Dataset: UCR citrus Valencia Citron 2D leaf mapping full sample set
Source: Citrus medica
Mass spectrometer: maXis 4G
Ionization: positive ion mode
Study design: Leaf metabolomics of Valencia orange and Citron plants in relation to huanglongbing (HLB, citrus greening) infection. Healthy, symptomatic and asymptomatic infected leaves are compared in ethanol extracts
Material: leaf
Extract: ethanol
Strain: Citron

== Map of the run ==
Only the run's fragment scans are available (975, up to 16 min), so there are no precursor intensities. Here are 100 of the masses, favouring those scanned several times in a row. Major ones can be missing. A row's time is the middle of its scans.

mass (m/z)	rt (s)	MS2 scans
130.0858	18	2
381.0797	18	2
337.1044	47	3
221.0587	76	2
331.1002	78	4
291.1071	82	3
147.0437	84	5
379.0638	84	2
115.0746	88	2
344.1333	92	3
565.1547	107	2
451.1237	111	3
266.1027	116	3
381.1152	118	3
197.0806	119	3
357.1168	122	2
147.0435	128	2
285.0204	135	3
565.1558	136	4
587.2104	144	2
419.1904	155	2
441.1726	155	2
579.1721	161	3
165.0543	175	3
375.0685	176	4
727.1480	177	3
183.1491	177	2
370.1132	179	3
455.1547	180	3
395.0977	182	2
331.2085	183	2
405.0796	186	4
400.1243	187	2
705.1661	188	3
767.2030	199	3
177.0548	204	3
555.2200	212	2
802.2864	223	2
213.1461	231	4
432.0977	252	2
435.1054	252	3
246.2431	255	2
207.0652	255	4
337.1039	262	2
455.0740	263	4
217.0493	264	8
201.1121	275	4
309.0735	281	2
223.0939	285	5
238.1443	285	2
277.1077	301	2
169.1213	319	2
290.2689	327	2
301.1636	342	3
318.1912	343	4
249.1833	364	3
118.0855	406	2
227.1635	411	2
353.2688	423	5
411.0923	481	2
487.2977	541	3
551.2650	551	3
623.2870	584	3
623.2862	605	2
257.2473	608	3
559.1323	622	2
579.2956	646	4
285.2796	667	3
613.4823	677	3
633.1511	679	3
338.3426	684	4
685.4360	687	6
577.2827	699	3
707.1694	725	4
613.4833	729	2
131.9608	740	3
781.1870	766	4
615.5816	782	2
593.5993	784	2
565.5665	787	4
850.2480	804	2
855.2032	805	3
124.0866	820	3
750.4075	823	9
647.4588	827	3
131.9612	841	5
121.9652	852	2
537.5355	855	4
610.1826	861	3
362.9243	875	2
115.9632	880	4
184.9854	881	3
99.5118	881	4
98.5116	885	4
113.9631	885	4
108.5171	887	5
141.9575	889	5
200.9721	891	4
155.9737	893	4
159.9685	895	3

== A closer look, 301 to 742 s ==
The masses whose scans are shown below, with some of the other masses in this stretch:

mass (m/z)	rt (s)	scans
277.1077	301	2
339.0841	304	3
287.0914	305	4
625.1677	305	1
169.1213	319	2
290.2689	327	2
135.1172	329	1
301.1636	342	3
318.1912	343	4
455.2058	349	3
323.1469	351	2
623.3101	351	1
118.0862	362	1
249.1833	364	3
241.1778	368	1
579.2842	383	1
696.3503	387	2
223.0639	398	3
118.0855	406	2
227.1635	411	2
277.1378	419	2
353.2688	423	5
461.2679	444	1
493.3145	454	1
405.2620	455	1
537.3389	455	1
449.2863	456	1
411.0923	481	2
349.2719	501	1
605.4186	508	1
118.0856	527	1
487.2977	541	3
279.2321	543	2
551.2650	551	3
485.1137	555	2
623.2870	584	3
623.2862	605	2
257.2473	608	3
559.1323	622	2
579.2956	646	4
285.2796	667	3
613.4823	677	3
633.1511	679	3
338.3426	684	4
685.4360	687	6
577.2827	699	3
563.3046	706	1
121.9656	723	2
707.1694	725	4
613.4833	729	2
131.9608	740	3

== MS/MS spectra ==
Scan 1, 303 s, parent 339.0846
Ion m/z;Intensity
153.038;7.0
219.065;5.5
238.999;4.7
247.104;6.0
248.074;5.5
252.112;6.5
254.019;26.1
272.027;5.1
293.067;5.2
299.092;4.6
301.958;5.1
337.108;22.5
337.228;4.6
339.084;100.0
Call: Best ion formula, uncertain: C17H16NaO6+.

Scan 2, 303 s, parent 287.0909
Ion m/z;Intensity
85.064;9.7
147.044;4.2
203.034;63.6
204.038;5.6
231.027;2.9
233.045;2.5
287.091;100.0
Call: Likely Oxypeucedanin, CC1(C)OC1COc1c2ccoc2cc2oc(=O)ccc12 (C16H14O5, [M+H]+). Estimated probability 0.84. Likely class: Coumarins and derivatives.
Peak formulas, by exact mass: 287.091 = precursor; 231.027 = C12H7O5+ (loss of C4H8); 203.034 = C11H7O4+ (loss of C5H8O); 147.044 = C9H7O2+ (loss of C7H8O3); 85.064 = C5H9O+
Ranked candidates for C16H14O5 [M+H]+: 84% Oxypeucedanin, CC1(C)OC1COc1c2ccoc2cc2oc(=O)ccc12; 3% Pabulenol, C=C(C)C(O)COc1c2ccoc2cc2oc(=O)ccc12; 13% something else

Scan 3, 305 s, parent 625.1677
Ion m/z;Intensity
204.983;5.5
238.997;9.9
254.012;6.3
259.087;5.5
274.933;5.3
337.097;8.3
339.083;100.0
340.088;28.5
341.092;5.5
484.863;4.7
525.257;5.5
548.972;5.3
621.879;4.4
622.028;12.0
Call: Best ion formula, uncertain: C33H30NaO11+. Estimated probability 0.71. Likely class: Coumarins and derivatives. This scan alone may not settle the call.
Ranked candidates for C33H30O11 [M+Na]+: 8% COc1c2c(c(OCC3OC3(C)C)c3occc13)OC1(C=C2)OC(COc2c3ccoc3cc3oc(=O)ccc23)C(C)(C)O1; 4% C=C(C)C(COc1c2occc2c(OC)c2ccc(=O)oc12)OC(C)(C)C(O)COc1c2ccoc2cc2oc(=O)ccc12; 88% something else

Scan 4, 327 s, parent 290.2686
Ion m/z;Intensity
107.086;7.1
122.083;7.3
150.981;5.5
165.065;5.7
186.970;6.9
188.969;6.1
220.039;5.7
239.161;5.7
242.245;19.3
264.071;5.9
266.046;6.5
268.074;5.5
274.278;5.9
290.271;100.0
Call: Best ion formula, uncertain: C16H36NO3+.

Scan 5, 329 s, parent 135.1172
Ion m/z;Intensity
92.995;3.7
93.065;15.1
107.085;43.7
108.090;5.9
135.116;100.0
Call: Likely formula C10H16O ([M+H-H2O]+, ion C10H15+). This scan alone may not settle the call. Estimated probability 0.70.
Peak formulas, by exact mass: 135.116 = precursor; 107.085 = C8H11+ (loss of C2H4)
Ranked candidates for C10H16O [M+H-H2O]+: 11% Carveol, C=C(C)C1CC=C(C)C(O)C1; 8% Verbenol, CC1=CC(O)C2CC1C2(C)C; 4% C=C(C)C1CCC(C)=CC1O; 3% Myrtenol, CC1(C)C2CC=C(CO)C1C2; 3% Pinocarveol, C=C1C(O)CC2CC1C2(C)C; 71% something else

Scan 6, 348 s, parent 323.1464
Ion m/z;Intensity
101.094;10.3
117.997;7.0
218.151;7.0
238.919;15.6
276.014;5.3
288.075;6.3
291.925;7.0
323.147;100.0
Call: Best ion formula, uncertain: C17H23O6+. Possibly formed in the source.

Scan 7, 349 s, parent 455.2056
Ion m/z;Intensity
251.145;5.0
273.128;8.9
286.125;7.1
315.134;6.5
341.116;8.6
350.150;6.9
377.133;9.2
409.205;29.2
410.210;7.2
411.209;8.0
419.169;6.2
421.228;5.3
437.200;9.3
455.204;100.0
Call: Best ion formula, uncertain: C26H31O7+. This scan alone may not settle the call.

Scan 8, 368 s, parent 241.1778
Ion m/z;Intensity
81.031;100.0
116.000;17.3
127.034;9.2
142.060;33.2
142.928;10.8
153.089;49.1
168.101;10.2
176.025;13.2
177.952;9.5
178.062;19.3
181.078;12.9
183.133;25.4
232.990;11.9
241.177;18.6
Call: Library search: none. No formula scored well.

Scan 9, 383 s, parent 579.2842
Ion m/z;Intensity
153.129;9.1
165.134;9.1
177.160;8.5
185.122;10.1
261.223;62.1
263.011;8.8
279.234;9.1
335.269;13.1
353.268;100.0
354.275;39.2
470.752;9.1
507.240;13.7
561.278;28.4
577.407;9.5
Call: Best ion formula, uncertain: C27H47O11S+. This scan alone may not settle the call. Estimated probability 0.80.
Peak formulas, by exact mass: 507.240 = C27H39O7S+; 353.268 = C21H37O4+; 261.223 = C15H33OS+

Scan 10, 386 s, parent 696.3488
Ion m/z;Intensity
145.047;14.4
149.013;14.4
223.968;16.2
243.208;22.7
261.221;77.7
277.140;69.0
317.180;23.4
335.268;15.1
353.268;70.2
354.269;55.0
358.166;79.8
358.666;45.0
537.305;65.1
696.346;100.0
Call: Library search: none. No formula scored well.

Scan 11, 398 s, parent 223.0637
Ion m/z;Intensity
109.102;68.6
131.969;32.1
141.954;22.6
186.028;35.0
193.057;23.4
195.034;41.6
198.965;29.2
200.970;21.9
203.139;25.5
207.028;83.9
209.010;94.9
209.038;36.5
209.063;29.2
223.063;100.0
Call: Likely siloxane background ion. This scan alone may not settle the call. Estimated probability 0.93.

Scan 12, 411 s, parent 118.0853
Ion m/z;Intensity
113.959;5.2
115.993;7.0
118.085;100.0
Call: Best ion formula, uncertain: C5H12NO2+. This scan alone may not settle the call.

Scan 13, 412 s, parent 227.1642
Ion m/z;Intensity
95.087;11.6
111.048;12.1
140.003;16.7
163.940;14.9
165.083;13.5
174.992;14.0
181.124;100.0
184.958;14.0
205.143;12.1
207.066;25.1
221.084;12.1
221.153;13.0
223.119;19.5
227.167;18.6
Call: Ion formula C13H23O3+; adduct and structure open. This scan alone may not settle the call. Much of the strong signal is not assigned to this ion.

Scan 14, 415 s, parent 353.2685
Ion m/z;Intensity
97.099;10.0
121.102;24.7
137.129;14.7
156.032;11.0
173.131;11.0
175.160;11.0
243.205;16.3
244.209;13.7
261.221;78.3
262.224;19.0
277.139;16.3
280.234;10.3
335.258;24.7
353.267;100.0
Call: Likely formula C21H36O4 ([M+H]+, ion C21H37O4+).

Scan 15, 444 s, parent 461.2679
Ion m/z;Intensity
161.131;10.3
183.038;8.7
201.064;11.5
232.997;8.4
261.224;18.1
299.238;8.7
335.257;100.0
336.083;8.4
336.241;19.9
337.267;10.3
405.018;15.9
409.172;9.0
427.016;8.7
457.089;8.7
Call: Best ion formula, uncertain: C23H42O7P+. This scan alone may not settle the call. Estimated probability 0.79.
Peak formulas, by exact mass: 335.257 = C21H35O3+ (loss of C2H7O4P); 299.238 = C21H31O+; 161.131 = C12H17+
Ranked candidates for C23H41O7P [M+H]+: 28% CCC=CCC=CCC=CCCCCCCCC(=O)OCC(O)COP(=O)(O)OCC; 21% CCCCCC=CCC=CCC=CCCCCC(=O)OCC(O)COP(=O)(O)OCC; 51% something else

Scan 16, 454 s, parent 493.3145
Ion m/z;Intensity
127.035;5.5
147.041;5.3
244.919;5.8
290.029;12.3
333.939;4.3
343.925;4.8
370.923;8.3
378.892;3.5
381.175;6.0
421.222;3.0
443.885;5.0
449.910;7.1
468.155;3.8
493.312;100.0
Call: Ion formula C26H46NaO7+; adduct and structure open. This ion alone may not settle the call.

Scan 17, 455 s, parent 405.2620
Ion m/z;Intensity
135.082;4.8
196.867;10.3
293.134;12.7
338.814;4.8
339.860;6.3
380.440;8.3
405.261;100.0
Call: Ion formula C22H38NaO5+; adduct and structure open. This ion alone may not settle the call.

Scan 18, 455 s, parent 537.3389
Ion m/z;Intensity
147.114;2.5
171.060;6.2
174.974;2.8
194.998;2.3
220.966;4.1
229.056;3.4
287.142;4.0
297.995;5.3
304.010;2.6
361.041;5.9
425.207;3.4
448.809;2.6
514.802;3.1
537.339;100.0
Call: Best ion formula, uncertain: C28H50NaO8+. This ion alone may not settle the call.

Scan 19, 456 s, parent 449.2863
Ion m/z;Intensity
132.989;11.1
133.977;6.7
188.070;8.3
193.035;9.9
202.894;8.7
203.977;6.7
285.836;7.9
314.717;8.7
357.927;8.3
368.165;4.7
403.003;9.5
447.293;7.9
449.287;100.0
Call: Ion formula C24H42NaO6+; adduct and structure open. This ion alone may not settle the call.

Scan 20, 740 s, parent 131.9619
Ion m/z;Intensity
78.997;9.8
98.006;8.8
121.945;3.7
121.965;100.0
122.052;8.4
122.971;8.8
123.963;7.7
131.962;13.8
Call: Likely inorganic or metal-containing ion. This scan alone may not settle the call. Estimated probability 0.76.

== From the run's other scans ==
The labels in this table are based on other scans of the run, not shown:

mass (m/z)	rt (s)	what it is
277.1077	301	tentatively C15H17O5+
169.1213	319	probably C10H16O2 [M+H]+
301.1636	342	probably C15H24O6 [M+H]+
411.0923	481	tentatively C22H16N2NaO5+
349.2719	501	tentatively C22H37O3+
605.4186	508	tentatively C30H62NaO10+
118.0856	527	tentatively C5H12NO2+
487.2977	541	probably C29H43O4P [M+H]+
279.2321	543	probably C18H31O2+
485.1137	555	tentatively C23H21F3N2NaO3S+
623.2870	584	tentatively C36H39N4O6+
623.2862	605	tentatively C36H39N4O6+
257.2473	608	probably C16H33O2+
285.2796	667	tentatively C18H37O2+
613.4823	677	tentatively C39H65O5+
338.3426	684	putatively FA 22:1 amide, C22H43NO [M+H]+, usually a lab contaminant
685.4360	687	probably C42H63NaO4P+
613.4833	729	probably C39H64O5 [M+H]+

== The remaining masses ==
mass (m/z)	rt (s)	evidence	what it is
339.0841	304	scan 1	tentatively C17H16NaO6+
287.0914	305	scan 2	likely Oxypeucedanin, C16H14O5 [M+H]+
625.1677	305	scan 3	tentatively C33H30NaO11+
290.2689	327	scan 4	tentatively C16H36NO3+
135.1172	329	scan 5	probably C10H16O [M+H-H2O]+
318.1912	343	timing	probably [M+NH4]+ of the molecule that gives 301.1636 (C15H24O6)
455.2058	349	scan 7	tentatively C26H31O7+
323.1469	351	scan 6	tentatively C17H23O6+
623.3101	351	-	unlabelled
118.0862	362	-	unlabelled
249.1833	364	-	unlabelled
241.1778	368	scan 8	unlabelled
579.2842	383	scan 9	tentatively C27H47O11S+
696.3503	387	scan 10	unlabelled
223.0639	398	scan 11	probably a siloxane background ion
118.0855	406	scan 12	tentatively C5H12NO2+
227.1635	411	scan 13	probably C13H23O3+ (the spectrum may be mixed)
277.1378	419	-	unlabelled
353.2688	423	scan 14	probably C21H36O4 [M+H]+
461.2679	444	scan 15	tentatively C23H42O7P+
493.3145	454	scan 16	probably C26H46NaO7+
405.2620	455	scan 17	probably C22H38NaO5+
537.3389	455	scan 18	tentatively C28H50NaO8+
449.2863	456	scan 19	probably C24H42NaO6+
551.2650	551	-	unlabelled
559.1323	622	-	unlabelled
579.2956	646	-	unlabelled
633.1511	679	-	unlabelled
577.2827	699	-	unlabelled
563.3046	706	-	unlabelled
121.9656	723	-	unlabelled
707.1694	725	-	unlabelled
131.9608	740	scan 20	probably an inorganic or metal-containing ion

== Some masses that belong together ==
- At 342 s, 2 masses probably come from one molecule, C15H24O6: 301.1636 [M+H]+ and 318.1912 [M+NH4]+.